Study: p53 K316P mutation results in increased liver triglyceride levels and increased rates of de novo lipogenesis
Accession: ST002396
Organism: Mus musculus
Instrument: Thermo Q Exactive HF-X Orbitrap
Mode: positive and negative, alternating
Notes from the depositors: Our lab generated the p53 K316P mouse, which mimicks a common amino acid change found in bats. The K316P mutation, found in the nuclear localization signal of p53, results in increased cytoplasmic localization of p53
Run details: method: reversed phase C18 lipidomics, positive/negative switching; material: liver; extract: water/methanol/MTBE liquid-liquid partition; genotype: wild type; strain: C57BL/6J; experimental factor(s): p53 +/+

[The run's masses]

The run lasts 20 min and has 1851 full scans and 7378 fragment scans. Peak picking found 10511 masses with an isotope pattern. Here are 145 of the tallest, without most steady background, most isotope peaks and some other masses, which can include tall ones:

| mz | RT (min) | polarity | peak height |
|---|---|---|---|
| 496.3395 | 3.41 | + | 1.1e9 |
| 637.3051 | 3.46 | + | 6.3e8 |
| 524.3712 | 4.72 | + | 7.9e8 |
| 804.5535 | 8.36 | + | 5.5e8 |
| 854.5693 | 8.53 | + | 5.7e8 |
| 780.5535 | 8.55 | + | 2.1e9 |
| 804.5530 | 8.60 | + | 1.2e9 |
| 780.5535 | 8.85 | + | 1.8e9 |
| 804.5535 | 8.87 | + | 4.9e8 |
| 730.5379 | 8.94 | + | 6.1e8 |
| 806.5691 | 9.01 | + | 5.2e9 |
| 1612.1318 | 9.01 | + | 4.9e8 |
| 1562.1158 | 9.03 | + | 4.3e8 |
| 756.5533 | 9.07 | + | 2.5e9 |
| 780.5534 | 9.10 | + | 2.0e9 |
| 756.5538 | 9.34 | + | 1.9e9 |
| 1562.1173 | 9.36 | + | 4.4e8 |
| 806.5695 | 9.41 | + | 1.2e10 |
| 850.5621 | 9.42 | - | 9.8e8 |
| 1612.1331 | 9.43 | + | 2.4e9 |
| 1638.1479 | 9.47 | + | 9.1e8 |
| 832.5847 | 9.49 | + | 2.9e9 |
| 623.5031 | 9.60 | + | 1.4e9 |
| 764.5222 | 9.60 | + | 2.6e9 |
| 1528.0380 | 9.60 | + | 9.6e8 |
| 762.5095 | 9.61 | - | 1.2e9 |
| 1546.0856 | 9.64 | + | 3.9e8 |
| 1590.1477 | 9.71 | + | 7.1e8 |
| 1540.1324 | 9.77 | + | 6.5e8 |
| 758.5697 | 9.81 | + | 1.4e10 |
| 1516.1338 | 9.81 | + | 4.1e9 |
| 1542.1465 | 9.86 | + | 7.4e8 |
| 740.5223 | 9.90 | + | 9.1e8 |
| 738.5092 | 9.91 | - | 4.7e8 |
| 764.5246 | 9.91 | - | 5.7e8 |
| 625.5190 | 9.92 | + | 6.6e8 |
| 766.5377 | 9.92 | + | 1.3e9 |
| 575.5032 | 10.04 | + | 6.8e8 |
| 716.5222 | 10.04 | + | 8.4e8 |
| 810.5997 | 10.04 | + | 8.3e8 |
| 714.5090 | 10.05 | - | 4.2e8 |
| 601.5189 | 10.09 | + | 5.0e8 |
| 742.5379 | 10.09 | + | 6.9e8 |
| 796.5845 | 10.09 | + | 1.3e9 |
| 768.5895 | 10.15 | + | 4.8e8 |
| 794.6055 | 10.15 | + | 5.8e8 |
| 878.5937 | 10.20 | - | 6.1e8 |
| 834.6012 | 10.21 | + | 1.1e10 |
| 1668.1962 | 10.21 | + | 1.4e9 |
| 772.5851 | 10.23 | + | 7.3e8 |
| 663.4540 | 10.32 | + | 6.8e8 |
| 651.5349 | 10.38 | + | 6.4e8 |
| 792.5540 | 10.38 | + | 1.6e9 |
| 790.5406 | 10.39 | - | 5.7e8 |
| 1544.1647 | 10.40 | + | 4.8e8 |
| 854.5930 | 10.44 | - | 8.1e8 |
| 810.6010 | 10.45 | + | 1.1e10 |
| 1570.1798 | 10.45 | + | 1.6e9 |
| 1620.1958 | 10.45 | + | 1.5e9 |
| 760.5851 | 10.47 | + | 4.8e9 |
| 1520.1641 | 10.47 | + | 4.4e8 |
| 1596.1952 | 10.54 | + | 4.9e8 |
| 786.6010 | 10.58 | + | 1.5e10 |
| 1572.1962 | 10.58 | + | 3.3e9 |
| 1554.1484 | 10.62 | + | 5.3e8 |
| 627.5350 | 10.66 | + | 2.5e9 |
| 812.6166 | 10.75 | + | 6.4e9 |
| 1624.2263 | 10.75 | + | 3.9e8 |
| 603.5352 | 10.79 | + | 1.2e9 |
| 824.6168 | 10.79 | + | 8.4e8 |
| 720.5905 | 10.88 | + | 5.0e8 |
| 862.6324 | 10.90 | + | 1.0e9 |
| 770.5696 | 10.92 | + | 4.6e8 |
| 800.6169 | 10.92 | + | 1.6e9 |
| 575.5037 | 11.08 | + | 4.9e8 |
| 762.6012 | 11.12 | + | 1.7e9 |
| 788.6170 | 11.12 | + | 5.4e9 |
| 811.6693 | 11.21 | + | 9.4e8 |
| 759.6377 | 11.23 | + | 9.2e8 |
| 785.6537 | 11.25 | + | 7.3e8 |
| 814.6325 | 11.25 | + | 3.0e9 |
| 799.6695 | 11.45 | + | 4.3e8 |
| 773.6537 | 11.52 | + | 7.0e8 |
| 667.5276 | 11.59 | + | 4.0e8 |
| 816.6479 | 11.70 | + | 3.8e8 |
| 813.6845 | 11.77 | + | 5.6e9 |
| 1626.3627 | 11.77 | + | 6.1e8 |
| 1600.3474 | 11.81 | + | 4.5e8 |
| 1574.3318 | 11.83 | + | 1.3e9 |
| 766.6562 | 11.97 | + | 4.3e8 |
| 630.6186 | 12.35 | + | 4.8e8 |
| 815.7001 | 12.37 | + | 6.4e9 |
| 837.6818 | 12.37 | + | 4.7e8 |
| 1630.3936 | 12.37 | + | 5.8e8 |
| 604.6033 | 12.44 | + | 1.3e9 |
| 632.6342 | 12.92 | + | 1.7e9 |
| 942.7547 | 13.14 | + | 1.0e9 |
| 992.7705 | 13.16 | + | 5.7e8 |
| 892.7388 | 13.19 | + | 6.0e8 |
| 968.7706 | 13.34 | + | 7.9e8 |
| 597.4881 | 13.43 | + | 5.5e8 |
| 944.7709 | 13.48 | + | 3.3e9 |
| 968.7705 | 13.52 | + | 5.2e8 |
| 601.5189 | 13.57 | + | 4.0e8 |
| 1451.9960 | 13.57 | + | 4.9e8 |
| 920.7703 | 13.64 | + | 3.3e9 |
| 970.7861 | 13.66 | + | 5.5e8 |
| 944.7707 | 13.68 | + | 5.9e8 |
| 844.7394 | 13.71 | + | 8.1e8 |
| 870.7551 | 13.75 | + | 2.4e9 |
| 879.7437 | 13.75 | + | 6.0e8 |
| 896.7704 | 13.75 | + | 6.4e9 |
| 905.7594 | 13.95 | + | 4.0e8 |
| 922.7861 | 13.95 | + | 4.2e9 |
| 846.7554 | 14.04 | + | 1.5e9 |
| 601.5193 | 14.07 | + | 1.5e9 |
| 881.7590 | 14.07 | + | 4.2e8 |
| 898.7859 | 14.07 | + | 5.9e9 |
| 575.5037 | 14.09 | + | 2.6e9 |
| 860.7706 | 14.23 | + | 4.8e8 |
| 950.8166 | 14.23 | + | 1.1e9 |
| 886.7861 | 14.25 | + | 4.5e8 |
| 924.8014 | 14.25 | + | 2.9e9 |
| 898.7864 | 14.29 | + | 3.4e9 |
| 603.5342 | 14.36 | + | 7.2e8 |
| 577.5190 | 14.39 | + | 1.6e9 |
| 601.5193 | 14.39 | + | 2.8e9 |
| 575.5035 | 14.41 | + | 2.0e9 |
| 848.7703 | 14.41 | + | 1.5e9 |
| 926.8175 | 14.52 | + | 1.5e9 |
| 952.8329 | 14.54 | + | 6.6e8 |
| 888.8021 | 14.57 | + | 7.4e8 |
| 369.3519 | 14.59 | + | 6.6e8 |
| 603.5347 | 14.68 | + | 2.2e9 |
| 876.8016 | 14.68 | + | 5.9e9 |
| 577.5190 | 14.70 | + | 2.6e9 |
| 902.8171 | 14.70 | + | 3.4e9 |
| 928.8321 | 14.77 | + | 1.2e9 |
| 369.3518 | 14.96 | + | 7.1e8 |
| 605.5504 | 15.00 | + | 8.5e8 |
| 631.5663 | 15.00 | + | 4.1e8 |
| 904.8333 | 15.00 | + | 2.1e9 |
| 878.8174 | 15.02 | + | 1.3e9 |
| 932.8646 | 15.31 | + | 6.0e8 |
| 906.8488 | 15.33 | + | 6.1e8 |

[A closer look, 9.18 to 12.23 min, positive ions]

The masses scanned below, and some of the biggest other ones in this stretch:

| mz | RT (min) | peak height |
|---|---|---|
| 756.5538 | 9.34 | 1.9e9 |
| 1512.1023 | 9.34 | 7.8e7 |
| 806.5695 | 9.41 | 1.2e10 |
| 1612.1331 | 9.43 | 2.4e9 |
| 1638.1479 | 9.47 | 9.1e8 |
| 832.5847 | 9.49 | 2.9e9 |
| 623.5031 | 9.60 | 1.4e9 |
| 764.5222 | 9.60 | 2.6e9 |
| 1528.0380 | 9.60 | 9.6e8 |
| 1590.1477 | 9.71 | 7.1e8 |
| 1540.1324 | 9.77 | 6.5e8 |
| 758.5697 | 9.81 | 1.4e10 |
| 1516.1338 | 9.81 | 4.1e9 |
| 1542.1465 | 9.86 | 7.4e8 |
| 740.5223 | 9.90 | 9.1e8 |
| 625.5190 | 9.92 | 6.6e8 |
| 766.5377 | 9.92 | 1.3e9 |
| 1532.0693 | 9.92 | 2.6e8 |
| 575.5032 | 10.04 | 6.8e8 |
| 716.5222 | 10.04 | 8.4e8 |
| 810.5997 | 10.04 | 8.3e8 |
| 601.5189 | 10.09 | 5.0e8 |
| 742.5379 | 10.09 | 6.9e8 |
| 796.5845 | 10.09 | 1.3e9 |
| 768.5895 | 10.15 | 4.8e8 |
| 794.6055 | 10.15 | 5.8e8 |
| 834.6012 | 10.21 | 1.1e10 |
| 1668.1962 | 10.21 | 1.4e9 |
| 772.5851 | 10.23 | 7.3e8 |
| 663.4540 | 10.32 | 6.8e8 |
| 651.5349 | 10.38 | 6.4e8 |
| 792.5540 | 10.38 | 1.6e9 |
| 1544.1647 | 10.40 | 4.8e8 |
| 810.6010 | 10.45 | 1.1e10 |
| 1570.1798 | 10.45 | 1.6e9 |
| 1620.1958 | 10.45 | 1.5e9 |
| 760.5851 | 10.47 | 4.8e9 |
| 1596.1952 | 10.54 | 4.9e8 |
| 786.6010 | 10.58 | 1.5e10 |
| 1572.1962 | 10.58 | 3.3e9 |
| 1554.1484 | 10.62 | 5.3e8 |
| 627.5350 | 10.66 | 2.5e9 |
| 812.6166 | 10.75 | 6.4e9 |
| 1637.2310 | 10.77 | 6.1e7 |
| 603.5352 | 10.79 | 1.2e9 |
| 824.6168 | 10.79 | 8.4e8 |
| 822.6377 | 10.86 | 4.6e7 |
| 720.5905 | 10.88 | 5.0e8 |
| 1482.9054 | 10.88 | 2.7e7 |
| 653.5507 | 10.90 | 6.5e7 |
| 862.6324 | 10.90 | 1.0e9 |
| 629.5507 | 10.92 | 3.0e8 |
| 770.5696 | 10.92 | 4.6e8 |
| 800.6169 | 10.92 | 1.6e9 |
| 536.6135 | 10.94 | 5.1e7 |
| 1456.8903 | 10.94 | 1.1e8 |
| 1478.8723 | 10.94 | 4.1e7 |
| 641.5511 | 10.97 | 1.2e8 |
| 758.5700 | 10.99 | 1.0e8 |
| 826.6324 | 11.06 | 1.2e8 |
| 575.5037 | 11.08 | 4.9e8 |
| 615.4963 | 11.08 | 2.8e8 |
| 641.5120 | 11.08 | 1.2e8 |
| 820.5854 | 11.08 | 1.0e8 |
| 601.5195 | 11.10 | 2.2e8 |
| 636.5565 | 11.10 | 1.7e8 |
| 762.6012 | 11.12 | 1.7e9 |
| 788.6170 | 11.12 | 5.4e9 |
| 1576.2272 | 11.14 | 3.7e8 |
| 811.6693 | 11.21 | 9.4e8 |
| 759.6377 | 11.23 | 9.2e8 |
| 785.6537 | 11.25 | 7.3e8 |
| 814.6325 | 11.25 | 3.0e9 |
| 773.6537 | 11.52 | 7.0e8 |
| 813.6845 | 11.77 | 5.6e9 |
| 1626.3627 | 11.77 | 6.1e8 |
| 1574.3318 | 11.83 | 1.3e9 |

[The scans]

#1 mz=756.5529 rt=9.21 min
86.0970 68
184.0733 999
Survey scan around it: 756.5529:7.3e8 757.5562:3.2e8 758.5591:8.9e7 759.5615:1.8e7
Level 3: PC 34:3 | C42H78NO8P | [M+H]+.
Peak assignments: 86.0970 C5H12N+; 184.0733 C5H15NO4P+

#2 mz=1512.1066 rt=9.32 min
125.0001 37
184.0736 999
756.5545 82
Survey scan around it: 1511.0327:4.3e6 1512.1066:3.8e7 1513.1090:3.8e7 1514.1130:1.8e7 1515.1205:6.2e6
Appears at about the same time as scan 1, and together they fit one molecule, C42H78NO8P, as [M+H]+ there and [2M+H]+ here. A weak lead: PC 34:3, C42H78NO8P, [2M+H]+. This ion alone may not settle the call. (p = 0.69).
Peak assignments: 184.0736 C5H15NO4P+

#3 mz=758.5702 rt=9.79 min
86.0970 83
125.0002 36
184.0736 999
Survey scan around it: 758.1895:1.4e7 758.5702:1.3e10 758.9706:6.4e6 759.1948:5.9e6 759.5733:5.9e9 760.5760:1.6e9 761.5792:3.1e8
[M+H]+ of PC 34:2, C42H80NO8P. (p = 0.98).
Peak assignments: 86.0970 C5H12N+; 184.0736 C5H15NO4P+

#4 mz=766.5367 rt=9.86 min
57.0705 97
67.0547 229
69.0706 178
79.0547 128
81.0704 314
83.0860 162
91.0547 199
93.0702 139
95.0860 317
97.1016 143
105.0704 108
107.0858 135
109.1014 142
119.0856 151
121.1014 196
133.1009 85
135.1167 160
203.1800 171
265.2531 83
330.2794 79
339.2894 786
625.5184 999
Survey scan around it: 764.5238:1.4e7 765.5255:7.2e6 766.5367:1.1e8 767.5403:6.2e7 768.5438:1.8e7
PE 38:5, C43H76NO8P, [M+H]+; phosphatidylethanolamine by its class-specific fragments. Only the total of carbons and double bonds is known.
Peak assignments: 57.0705 C4H9+; 67.0547 C5H7+; 69.0706 C5H9+; 79.0547 C6H7+; 81.0704 C6H9+; 83.0860 C6H11+; 91.0547 C7H7+; 93.0702 C7H9+; 95.0860 C7H11+; 97.1016 C7H13+; 105.0704 C8H9+; 107.0858 C8H11+; 109.1014 C8H13+; 119.0856 C9H11+; 121.1014 C9H13+; 133.1009 C10H13+; 135.1167 C10H15+; 203.1800 C15H23+; 265.2531 C18H33O+; 330.2794 C22H36NO+; 339.2894 C21H39O3+

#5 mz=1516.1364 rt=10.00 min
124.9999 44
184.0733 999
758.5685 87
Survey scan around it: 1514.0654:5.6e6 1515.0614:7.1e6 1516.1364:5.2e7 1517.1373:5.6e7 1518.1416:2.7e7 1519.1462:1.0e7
This mass peaks at the same time as that of scan 3, and together they fit one molecule, C42H80NO8P, as [M+H]+ there and [2M+H]+ here. A weak lead: PC 34:2, C42H80NO8P, [2M+H]+. This ion alone may not settle the call. (p = 0.65).
Peak assignments: 124.9999 C2H6O4P+; 184.0733 C5H15NO4P+

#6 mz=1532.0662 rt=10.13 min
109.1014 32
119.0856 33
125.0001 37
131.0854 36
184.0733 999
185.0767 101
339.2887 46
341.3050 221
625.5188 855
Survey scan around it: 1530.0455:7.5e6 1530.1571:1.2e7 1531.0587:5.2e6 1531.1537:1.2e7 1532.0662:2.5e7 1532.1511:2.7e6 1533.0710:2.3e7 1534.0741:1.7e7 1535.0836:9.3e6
This mass peaks at the same time as that of scan 4, and together they fit one molecule, C43H76NO8P, as [M+H]+ there and [2M+H]+ here. Probably PE 38:5, C43H76NO8P, as [2M+H]+. This ion alone may not settle the call. (p = 0.83).
Peak assignments: 184.0733 C5H15NO4P+; 341.3050 C21H41O3+

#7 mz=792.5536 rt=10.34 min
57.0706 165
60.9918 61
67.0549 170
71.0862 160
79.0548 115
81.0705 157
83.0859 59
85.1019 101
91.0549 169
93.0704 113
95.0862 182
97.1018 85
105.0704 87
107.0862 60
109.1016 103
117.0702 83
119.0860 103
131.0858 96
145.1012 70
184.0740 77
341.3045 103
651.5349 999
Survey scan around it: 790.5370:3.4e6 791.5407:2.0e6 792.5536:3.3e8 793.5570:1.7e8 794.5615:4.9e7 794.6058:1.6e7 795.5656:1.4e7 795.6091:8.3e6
Ion formula C45H79NO8P+; adduct and structure open. (p = 0.99). Likely class: Glycerophospholipids.
Peak assignments: 57.0706 C4H9+; 60.9918 CHO3+; 67.0549 C5H7+; 71.0862 C5H11+; 79.0548 C6H7+; 81.0705 C6H9+; 83.0859 C6H11+; 85.1019 C6H13+; 91.0549 C7H7+; 93.0704 C7H9+; 95.0862 C7H11+; 97.1018 C7H13+; 105.0704 C8H9+; 107.0862 C8H11+; 109.1016 C8H13+; 117.0702 C9H9+; 119.0860 C9H11+; 131.0858 C10H11+; 145.1012 C11H13+; 184.0740 C5H15NO4P+

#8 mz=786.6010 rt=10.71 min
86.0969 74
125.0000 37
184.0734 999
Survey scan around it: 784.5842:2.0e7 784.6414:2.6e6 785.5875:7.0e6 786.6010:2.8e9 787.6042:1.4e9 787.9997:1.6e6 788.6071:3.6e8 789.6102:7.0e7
PC 36:2, C44H84NO8P, [M+H]+; phosphatidylcholine by its class-specific fragments. Only the total of carbons and double bonds is known.
Peak assignments: 86.0969 C5H12N+; 184.0734 C5H15NO4P+

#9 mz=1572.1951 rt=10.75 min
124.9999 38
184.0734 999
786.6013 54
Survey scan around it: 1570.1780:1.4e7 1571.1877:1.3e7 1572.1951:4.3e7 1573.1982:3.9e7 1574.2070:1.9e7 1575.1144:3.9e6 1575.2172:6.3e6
Comes out with scan 8, and the two masses fit one molecule, C44H84NO8P, as [M+H]+ there and [2M+H]+ here. Probably PC 36:2, C44H84NO8P, as [2M+H]+. This ion alone may not settle the call. (p = 0.87).
Peak assignments: 184.0734 C5H15NO4P+

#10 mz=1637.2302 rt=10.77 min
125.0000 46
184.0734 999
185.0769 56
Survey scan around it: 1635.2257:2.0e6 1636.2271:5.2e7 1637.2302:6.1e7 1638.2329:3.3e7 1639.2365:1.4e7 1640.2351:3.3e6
Probably PC 38:4, C46H84NO8P, as [2M+NH4]+. This ion alone may not settle the call. (p = 0.78).
Peak assignments: 125.0000 C2H6O4P+; 184.0734 C5H15NO4P+

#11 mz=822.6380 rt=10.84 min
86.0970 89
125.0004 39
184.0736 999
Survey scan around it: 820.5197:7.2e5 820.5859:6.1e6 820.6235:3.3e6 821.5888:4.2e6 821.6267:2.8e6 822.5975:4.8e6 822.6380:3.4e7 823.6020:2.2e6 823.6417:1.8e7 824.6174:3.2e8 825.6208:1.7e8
Probably PC O-40:5, C48H88NO7P, as [M+H]+. (p = 0.88).
Peak assignments: 86.0970 C5H12N+; 184.0736 C5H15NO4P+

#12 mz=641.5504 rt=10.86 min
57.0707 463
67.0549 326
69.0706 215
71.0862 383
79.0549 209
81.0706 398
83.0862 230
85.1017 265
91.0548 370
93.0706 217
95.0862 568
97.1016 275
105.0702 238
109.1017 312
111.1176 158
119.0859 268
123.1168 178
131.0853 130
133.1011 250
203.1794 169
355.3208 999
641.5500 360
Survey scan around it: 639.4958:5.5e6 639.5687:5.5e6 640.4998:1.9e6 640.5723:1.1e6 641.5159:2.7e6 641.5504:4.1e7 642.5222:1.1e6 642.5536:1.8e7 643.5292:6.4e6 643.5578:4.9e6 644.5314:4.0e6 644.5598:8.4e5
Best ion formula, uncertain: C42H73O4+.
Peak assignments: 57.0707 C4H9+; 67.0549 C5H7+; 69.0706 C5H9+; 71.0862 C5H11+; 79.0549 C6H7+; 81.0706 C6H9+; 83.0862 C6H11+; 85.1017 C6H13+; 91.0548 C7H7+; 93.0706 C7H9+; 95.0862 C7H11+; 97.1016 C7H13+; 105.0702 C8H9+; 109.1017 C8H13+; 111.1176 C8H15+; 119.0859 C9H11+; 123.1168 C9H15+; 131.0853 C10H11+; 133.1011 C10H13+; 203.1794 C15H23+; 355.3208 C22H43O3+; 641.5500 C42H73O4+ precursor

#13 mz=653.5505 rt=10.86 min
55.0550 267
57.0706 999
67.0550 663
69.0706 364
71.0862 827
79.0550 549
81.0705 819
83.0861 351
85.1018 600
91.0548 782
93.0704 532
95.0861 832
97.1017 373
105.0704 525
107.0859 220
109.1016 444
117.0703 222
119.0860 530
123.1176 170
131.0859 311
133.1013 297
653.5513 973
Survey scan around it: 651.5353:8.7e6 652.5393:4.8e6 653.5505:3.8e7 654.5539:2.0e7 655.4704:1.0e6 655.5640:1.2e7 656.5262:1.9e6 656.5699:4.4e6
Likely formula C43H74O5 ([M+H-H2O]+, ion C43H73O4+). (p = 0.88).
Peak assignments: 55.0550 C4H7+; 57.0706 C4H9+; 67.0550 C5H7+; 69.0706 C5H9+; 71.0862 C5H11+; 79.0550 C6H7+; 81.0705 C6H9+; 83.0861 C6H11+; 85.1018 C6H13+; 91.0548 C7H7+; 93.0704 C7H9+; 95.0861 C7H11+; 97.1017 C7H13+; 105.0704 C8H9+; 107.0859 C8H11+; 109.1016 C8H13+; 117.0703 C9H9+; 119.0860 C9H11+; 123.1176 C9H15+; 131.0859 C10H11+; 133.1013 C10H13+; 653.5513 C43H73O4+ precursor

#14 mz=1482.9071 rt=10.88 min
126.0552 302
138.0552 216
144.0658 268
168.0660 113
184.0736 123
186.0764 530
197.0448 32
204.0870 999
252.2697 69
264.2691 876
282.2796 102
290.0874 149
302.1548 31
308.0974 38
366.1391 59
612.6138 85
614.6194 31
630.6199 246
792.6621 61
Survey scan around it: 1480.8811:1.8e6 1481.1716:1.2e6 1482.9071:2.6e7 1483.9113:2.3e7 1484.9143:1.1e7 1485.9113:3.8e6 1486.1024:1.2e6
Likely formula C73H131N3O27 ([M+H]+, ion C73H132N3O27+). (p = 0.75).
Candidates for C73H131N3O27 [M+H]+, with the chance of each: CCCCCCCCC=CCCCCCCCCCCCCCC(=O)NC(COC1OC(CO)C(OC2OC(CO)C(OC3OC(CO)C(O)C(O)C3NC(C)=O)C(OC3(C(=O)O)CC(O)C(NC(=O)CO)C(C(O)C(O)CO)O3)C2O)C(O)C1O)C(O)C=CCCCCCCCCCCCCC (0.10); none of these (0.90)
Peak assignments: 126.0552 C6H8NO2+; 138.0552 C7H8NO2+; 144.0658 C6H10NO3+; 168.0660 C8H10NO3+; 186.0764 C8H12NO4+; 204.0870 C8H14NO5+; 252.2697 C17H34N+; 264.2691 C18H34N+; 282.2796 C18H36NO+; 290.0874 C11H16NO8+; 366.1391 C14H24NO10+

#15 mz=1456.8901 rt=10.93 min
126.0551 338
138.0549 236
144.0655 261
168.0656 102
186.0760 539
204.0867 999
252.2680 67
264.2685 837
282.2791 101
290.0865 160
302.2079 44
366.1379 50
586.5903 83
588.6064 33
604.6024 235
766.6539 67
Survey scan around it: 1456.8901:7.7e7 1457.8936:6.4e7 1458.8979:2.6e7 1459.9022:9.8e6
Likely formula C71H129N3O27 ([M+H]+, ion C71H130N3O27+). (p = 0.88). Likely class: Sphingolipids.
Candidates for C71H129N3O27 [M+H]+, with the chance of each: CCCCCCCCCCCCCC=CC(O)C(COC1OC(CO)C(OC2OC(CO)C(OC3OC(CO)C(O)C(O)C3NC(C)=O)C(OC3(C(=O)O)CC(O)C(NC(=O)CO)C(C(O)C(O)CO)O3)C2O)C(O)C1O)NC(=O)CCCCCCCCCCCCCCCCCCCCC (0.46); none of these (0.54)
Peak assignments: 126.0551 C6H8NO2+; 138.0549 C7H8NO2+; 144.0655 C6H10NO3+; 168.0656 C8H10NO3+; 186.0760 C8H12NO4+; 204.0867 C8H14NO5+; 264.2685 C18H34N+; 282.2791 C18H36NO+; 302.2079 C14H28N3O4+; 366.1379 C9H24N3O12+

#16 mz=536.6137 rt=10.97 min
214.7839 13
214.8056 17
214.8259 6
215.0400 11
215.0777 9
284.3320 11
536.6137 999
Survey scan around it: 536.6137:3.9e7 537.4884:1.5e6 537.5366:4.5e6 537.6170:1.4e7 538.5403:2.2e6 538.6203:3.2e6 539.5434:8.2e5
Best ion formula, uncertain: C37H78N+. A better scan would help confirm this.

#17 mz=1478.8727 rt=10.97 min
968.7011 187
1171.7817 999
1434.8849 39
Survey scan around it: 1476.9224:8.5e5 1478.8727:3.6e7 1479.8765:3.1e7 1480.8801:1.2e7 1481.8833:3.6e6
Appears at about the same time as scan 15, and the two masses fit one molecule, C71H129N3O27, as [M+H]+ there and [M+Na]+ here. That would make the ion C71H129N3NaO27+.
Candidates for C71H129N3O27 [M+Na]+, with the chance of each: CCCCCCCCCCCCCC=CC(O)C(COC1OC(CO)C(OC2OC(CO)C(OC3OC(CO)C(O)C(O)C3NC(C)=O)C(OC3(C(=O)O)CC(O)C(NC(=O)CO)C(C(O)C(O)CO)O3)C2O)C(O)C1O)NC(=O)CCCCCCCCCCCCCCCCCCCCC (0.46); none of these (0.54)

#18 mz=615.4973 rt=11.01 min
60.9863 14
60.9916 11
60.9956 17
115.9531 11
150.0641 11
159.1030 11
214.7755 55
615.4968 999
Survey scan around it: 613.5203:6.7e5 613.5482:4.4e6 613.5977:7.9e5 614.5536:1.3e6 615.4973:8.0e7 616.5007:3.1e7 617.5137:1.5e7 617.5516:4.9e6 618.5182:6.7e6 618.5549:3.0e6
Best ion formula, uncertain: C37H68NaO5+. A better scan would help confirm this.

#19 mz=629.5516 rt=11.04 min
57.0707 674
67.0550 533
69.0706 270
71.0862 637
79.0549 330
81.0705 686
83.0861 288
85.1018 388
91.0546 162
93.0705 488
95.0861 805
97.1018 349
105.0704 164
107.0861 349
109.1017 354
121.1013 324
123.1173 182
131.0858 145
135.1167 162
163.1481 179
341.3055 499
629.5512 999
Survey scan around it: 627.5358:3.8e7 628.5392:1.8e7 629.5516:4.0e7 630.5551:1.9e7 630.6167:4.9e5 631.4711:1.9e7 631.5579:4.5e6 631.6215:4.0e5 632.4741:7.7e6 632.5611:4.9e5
Best ion formula, uncertain: C41H73O4+. (p = 0.74).
Peak assignments: 57.0707 C4H9+; 67.0550 C5H7+; 69.0706 C5H9+; 71.0862 C5H11+; 79.0549 C6H7+; 81.0705 C6H9+; 83.0861 C6H11+; 85.1018 C6H13+; 91.0546 C7H7+; 93.0705 C7H9+; 95.0861 C7H11+; 97.1018 C7H13+; 105.0704 C8H9+; 107.0861 C8H11+; 109.1017 C8H13+; 121.1013 C9H13+; 123.1173 C9H15+; 131.0858 C10H11+; 135.1167 C10H15+; 163.1481 C12H19+; 341.3055 C21H41O3+; 629.5512 C41H73O4+ precursor

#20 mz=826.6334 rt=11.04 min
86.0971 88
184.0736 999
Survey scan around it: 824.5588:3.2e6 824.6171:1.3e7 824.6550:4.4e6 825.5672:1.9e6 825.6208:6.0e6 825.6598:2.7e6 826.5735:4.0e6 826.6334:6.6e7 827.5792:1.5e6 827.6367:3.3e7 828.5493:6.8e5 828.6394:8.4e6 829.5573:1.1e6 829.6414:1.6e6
Best ion formula, uncertain: C47H89NO8P+. (p = 0.87). Likely class: Glycerophospholipids.
Peak assignments: 86.0971 C5H12N+; 184.0736 C5H15NO4P+

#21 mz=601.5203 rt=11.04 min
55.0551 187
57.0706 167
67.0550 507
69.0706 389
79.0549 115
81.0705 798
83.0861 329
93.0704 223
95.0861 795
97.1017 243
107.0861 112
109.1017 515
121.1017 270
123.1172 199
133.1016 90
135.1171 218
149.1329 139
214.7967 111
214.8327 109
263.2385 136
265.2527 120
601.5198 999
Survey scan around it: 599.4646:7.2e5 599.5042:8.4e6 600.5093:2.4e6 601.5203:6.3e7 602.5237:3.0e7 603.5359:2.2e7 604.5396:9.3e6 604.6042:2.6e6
Likely formula C39H70O5 ([M+H-H2O]+, ion C39H69O4+). (p = 0.90). Likely class: Glycerolipids.
Peak assignments: 55.0551 C4H7+; 57.0706 C4H9+; 67.0550 C5H7+; 69.0706 C5H9+; 79.0549 C6H7+; 81.0705 C6H9+; 83.0861 C6H11+; 93.0704 C7H9+; 95.0861 C7H11+; 97.1017 C7H13+; 107.0861 C8H11+; 109.1017 C8H13+; 121.1017 C9H13+; 123.1172 C9H15+; 133.1016 C10H13+; 135.1171 C10H15+; 149.1329 C11H17+; 263.2385 C18H31O+; 265.2527 C18H33O+; 601.5198 C39H69O4+ precursor

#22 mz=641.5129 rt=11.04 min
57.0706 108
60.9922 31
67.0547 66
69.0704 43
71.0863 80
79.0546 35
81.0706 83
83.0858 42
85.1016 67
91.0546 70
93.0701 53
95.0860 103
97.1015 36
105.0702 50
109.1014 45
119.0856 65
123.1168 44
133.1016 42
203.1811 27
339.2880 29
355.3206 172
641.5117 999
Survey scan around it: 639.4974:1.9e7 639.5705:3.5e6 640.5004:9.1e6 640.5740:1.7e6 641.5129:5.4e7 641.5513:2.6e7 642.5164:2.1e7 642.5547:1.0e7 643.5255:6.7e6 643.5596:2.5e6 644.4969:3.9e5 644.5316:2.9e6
Likely formula C39H70O5 ([M+Na]+, ion C39H70NaO5+). A better scan would help confirm this. (p = 0.75).
Peak assignments: 57.0706 C4H9+; 60.9922 CHO3+; 67.0547 C5H7+; 69.0704 C5H9+; 71.0863 C5H11+; 79.0546 C6H7+; 81.0706 C6H9+; 83.0858 C6H11+; 85.1016 C6H13+; 91.0546 C7H7+; 93.0701 C7H9+; 95.0860 C7H11+; 97.1015 C7H13+; 105.0702 C8H9+; 109.1014 C8H13+; 119.0856 C9H11+; 123.1168 C9H15+; 133.1016 C10H13+; 203.1811 C15H23+; 339.2880 C19H40NaO3+; 355.3206 C22H43O3+; 641.5117 C39H70NaO5+ precursor

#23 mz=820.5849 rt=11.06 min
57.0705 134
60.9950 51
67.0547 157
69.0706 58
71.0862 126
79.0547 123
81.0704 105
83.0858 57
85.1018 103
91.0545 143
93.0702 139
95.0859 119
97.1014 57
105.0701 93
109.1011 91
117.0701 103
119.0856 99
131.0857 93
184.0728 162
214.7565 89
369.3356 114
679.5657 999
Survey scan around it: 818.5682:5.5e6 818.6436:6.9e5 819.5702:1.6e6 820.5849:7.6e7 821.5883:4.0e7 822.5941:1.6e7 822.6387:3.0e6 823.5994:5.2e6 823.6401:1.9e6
Ion formula C47H83NO8P+; adduct and structure open. (p = 0.99). Likely class: Glycerophospholipids.
Peak assignments: 57.0705 C4H9+; 67.0547 C5H7+; 69.0706 C5H9+; 71.0862 C5H11+; 79.0547 C6H7+; 81.0704 C6H9+; 83.0858 C6H11+; 85.1018 C6H13+; 91.0545 C7H7+; 93.0702 C7H9+; 95.0859 C7H11+; 97.1014 C7H13+; 105.0701 C8H9+; 109.1011 C8H13+; 117.0701 C9H9+; 119.0856 C9H11+; 131.0857 C10H11+

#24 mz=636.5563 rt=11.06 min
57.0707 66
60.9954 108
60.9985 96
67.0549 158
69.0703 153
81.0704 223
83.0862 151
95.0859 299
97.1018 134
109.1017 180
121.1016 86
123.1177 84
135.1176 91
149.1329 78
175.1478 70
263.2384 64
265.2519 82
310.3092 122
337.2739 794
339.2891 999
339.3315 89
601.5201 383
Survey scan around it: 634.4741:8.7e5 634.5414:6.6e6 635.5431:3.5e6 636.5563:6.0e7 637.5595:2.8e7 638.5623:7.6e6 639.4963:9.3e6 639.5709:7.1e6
Elutes with scan 21, and the two masses fit one molecule, C39H70O5, as [M+H-H2O]+ there and [M+NH4]+ here. Level 3: DG 18:1_18:2 | C39H70O5 | [M+NH4]+.
Peak assignments: 57.0707 C4H9+; 67.0549 C5H7+; 69.0703 C5H9+; 81.0704 C6H9+; 83.0862 C6H11+; 95.0859 C7H11+; 97.1018 C7H13+; 109.1017 C8H13+; 121.1016 C9H13+; 123.1177 C9H15+; 135.1176 C10H15+; 149.1329 C11H17+; 175.1478 C13H19+; 263.2384 C18H31O+; 337.2739 C21H37O3+; 339.2891 C21H39O3+; 601.5201 C39H69O4+ (H2O + NH3 lost)

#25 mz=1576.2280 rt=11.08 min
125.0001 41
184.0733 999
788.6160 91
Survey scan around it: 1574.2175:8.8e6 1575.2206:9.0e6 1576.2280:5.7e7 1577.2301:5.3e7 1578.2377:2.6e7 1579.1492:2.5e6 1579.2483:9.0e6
[2M+H]+ of PC 36:1, C44H86NO8P. This ion alone may not settle the call. (p = 0.90).
Peak assignments: 125.0001 C2H6O4P+; 184.0733 C5H15NO4P+

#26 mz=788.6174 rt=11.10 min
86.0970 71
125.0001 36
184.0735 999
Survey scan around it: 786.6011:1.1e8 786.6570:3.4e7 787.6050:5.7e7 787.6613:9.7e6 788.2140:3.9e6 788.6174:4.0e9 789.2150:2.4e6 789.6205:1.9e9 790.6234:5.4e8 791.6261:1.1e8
Appears at about the same time as scan 25, and the two masses fit one molecule, C44H86NO8P, as [2M+H]+ there and [M+H]+ here. phosphatidylcholine; PC 36:1; C44H86NO8P; [M+H]+. Sum composition; the individual chains are not resolved.
Peak assignments: 86.0970 C5H12N+; 184.0735 C5H15NO4P+

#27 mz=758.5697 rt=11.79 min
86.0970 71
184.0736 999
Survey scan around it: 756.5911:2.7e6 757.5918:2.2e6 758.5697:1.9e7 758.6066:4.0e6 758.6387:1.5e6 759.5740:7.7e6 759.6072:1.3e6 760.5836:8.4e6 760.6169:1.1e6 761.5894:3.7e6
Fragments are those of a phosphatidylcholine. Mass fits PC 34:2, C42H80NO8P, as [M+H]+.
Peak assignments: 86.0970 C5H12N+; 184.0736 C5H15NO4P+

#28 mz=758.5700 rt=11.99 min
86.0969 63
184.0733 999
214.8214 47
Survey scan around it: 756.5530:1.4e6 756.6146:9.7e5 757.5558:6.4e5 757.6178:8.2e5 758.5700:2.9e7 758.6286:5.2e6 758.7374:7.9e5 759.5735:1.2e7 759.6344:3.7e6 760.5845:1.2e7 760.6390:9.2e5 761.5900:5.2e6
[M+H]+ of PC 34:2, C42H80NO8P (rule-based lipid annotation). Sum composition; the individual chains are not resolved.
Peak assignments: 86.0969 C5H12N+; 184.0733 C5H15NO4P+

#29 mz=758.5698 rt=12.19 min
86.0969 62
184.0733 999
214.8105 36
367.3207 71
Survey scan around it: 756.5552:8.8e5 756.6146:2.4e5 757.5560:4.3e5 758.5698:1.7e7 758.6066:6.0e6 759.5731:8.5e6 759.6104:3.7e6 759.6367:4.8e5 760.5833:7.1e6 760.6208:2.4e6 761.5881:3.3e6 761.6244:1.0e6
PC 34:2, C42H80NO8P, [M+H]+; phosphatidylcholine by its class-specific fragments.
Peak assignments: 86.0969 C5H12N+; 184.0733 C5H15NO4P+; 367.3207 C23H43O3+

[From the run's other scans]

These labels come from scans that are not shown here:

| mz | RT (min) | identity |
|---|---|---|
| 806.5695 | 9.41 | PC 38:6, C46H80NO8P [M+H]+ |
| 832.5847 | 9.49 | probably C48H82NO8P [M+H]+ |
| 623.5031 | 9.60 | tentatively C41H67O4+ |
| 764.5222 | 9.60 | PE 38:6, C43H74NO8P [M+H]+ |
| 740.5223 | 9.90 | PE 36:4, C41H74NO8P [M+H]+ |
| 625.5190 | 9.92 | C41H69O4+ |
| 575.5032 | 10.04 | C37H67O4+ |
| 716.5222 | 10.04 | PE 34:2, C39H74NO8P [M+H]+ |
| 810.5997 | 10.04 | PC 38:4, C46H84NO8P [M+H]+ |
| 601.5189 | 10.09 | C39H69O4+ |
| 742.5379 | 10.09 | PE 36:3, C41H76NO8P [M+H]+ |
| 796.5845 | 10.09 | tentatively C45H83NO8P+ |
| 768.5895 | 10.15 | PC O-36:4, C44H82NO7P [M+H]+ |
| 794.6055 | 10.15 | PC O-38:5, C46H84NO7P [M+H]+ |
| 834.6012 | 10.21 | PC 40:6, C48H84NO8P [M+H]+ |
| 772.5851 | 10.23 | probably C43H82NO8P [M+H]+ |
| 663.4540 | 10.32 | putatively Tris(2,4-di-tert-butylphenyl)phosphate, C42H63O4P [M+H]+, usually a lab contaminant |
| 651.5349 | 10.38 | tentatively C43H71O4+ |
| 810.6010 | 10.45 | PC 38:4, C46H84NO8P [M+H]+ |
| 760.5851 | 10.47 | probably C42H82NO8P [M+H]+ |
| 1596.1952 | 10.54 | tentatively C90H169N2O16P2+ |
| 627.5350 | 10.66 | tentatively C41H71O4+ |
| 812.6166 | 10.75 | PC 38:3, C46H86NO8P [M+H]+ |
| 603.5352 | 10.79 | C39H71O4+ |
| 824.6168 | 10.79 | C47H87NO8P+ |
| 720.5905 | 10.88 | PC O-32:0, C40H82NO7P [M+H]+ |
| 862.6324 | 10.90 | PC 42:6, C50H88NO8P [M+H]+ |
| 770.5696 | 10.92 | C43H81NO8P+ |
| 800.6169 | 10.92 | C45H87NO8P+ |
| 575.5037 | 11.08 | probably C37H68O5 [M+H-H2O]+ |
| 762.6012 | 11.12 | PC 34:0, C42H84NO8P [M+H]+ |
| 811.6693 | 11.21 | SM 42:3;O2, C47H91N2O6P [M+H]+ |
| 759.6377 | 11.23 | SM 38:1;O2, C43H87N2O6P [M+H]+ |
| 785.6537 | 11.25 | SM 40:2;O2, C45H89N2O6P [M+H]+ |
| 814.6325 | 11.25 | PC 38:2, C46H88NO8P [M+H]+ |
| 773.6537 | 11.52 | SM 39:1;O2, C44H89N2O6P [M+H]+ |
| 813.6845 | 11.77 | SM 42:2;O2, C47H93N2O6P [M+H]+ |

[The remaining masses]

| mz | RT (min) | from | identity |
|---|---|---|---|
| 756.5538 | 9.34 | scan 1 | PC 34:3, C42H78NO8P [M+H]+ |
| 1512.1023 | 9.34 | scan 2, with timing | probably [2M+H]+ of the molecule that gives 756.5538 (PC 34:3) |
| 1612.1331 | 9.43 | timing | probably [2M+H]+ of the molecule that gives 806.5695 (PC 38:6) |
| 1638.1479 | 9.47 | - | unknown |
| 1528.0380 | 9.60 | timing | probably [2M+H]+ of the molecule that gives 764.5222 (PE 38:6) |
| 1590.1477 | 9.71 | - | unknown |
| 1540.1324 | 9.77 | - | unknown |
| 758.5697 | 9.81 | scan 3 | PC 34:2, C42H80NO8P [M+H]+ |
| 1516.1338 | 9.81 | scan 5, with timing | probably [2M+H]+ of the molecule that gives 758.5697 (PC 34:2) |
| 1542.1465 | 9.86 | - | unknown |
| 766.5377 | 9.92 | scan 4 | PE 38:5, C43H76NO8P [M+H]+ |
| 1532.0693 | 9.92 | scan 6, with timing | probably [2M+H]+ of the molecule that gives 766.5377 (PE 38:5) |
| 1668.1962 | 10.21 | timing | probably [2M+H]+ of the molecule that gives 834.6012 (PC 40:6) |
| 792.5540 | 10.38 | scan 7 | C45H79NO8P+ |
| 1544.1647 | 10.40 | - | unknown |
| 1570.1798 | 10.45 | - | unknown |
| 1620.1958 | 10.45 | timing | probably [2M+H]+ of the molecule that gives 810.6010 (PC 38:4) |
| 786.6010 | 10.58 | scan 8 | PC 36:2, C44H84NO8P [M+H]+ |
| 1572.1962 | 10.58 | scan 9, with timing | probably [2M+H]+ of the molecule that gives 786.6010 (PC 36:2) |
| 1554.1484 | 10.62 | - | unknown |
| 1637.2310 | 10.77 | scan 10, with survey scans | probably an isotope peak of 1636.2278, and not the ion that its scan alone suggests |
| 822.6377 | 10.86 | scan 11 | likely PC O-40:5, C48H88NO7P [M+H]+ |
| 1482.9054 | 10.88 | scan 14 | probably C73H131N3O27 [M+H]+ |
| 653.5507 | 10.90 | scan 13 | probably C43H74O5 [M+H-H2O]+ |
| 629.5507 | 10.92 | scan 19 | tentatively C41H73O4+ |
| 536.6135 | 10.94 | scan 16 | tentatively C37H78N+ |
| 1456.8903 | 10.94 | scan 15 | probably C71H129N3O27 [M+H]+ |
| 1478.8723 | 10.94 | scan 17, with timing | probably [M+Na]+ of the molecule that gives 1456.8903 (C71H129N3O27) |
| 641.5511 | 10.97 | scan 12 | tentatively C42H73O4+ |
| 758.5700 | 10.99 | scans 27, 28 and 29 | PC 34:2, C42H80NO8P [M+H]+ |
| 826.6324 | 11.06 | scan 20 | tentatively C47H89NO8P+ |
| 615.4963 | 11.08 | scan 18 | tentatively C37H68NaO5+ |
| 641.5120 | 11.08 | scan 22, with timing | probably [M+Na]+ of the molecule that gives 636.5565 (DG 18:1_18:2) |
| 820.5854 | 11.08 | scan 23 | C47H83NO8P+ |
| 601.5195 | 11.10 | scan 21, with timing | probably [M+H-H2O]+ of the molecule that gives 636.5565 (DG 18:1_18:2) |
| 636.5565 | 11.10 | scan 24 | DG 18:1_18:2, C39H70O5 [M+NH4]+ |
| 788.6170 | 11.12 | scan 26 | PC 36:1, C44H86NO8P [M+H]+ |
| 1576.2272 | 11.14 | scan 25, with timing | probably [2M+H]+ of the molecule that gives 788.6170 (PC 36:1) |
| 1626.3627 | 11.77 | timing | probably [2M+H]+ of the molecule that gives 813.6845 (SM 42:2;O2) |
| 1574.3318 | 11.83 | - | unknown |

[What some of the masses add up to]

- At 9.34 min, 2 masses probably come from one molecule, PC 34:3 (C42H78NO8P): 756.5538 [M+H]+ and 1512.1023 [2M+H]+.
- At 9.41 min, 2 masses probably come from one molecule, PC 38:6 (C46H80NO8P): 806.5695 [M+H]+ and 1612.1331 [2M+H]+.
- At 9.60 min, 2 masses probably come from one molecule, PE 38:6 (C43H74NO8P): 764.5222 [M+H]+ and 1528.0380 [2M+H]+.
- At 9.81 min, 2 masses probably come from one molecule, PC 34:2 (C42H80NO8P): 758.5697 [M+H]+ and 1516.1338 [2M+H]+.
- At 9.92 min, 2 masses probably come from one molecule, PE 38:5 (C43H76NO8P): 766.5377 [M+H]+ and 1532.0693 [2M+H]+.
- At 10.21 min, 2 masses probably come from one molecule, PC 40:6 (C48H84NO8P): 834.6012 [M+H]+ and 1668.1962 [2M+H]+.
- At 10.45 min, 2 masses probably come from one molecule, PC 38:4 (C46H84NO8P): 810.6010 [M+H]+ and 1620.1958 [2M+H]+.
- At 10.58 min, 2 masses probably come from one molecule, PC 36:2 (C44H84NO8P): 786.6010 [M+H]+ and 1572.1962 [2M+H]+.
- At 10.94 min, 2 masses probably come from one molecule, C71H129N3O27: 1456.8903 [M+H]+ and 1478.8723 [M+Na]+.
- At 11.10 min, 3 masses probably come from one molecule, DG 18:1_18:2 (C39H70O5): 636.5565 [M+NH4]+, 641.5120 [M+Na]+ and 601.5195 [M+H-H2O]+.
- At 11.12 min, 2 masses probably come from one molecule, PC 36:1 (C44H86NO8P): 788.6170 [M+H]+ and 1576.2272 [2M+H]+.
- At 11.77 min, 2 masses probably come from one molecule, SM 42:2;O2 (C47H93N2O6P): 813.6845 [M+H]+ and 1626.3627 [2M+H]+.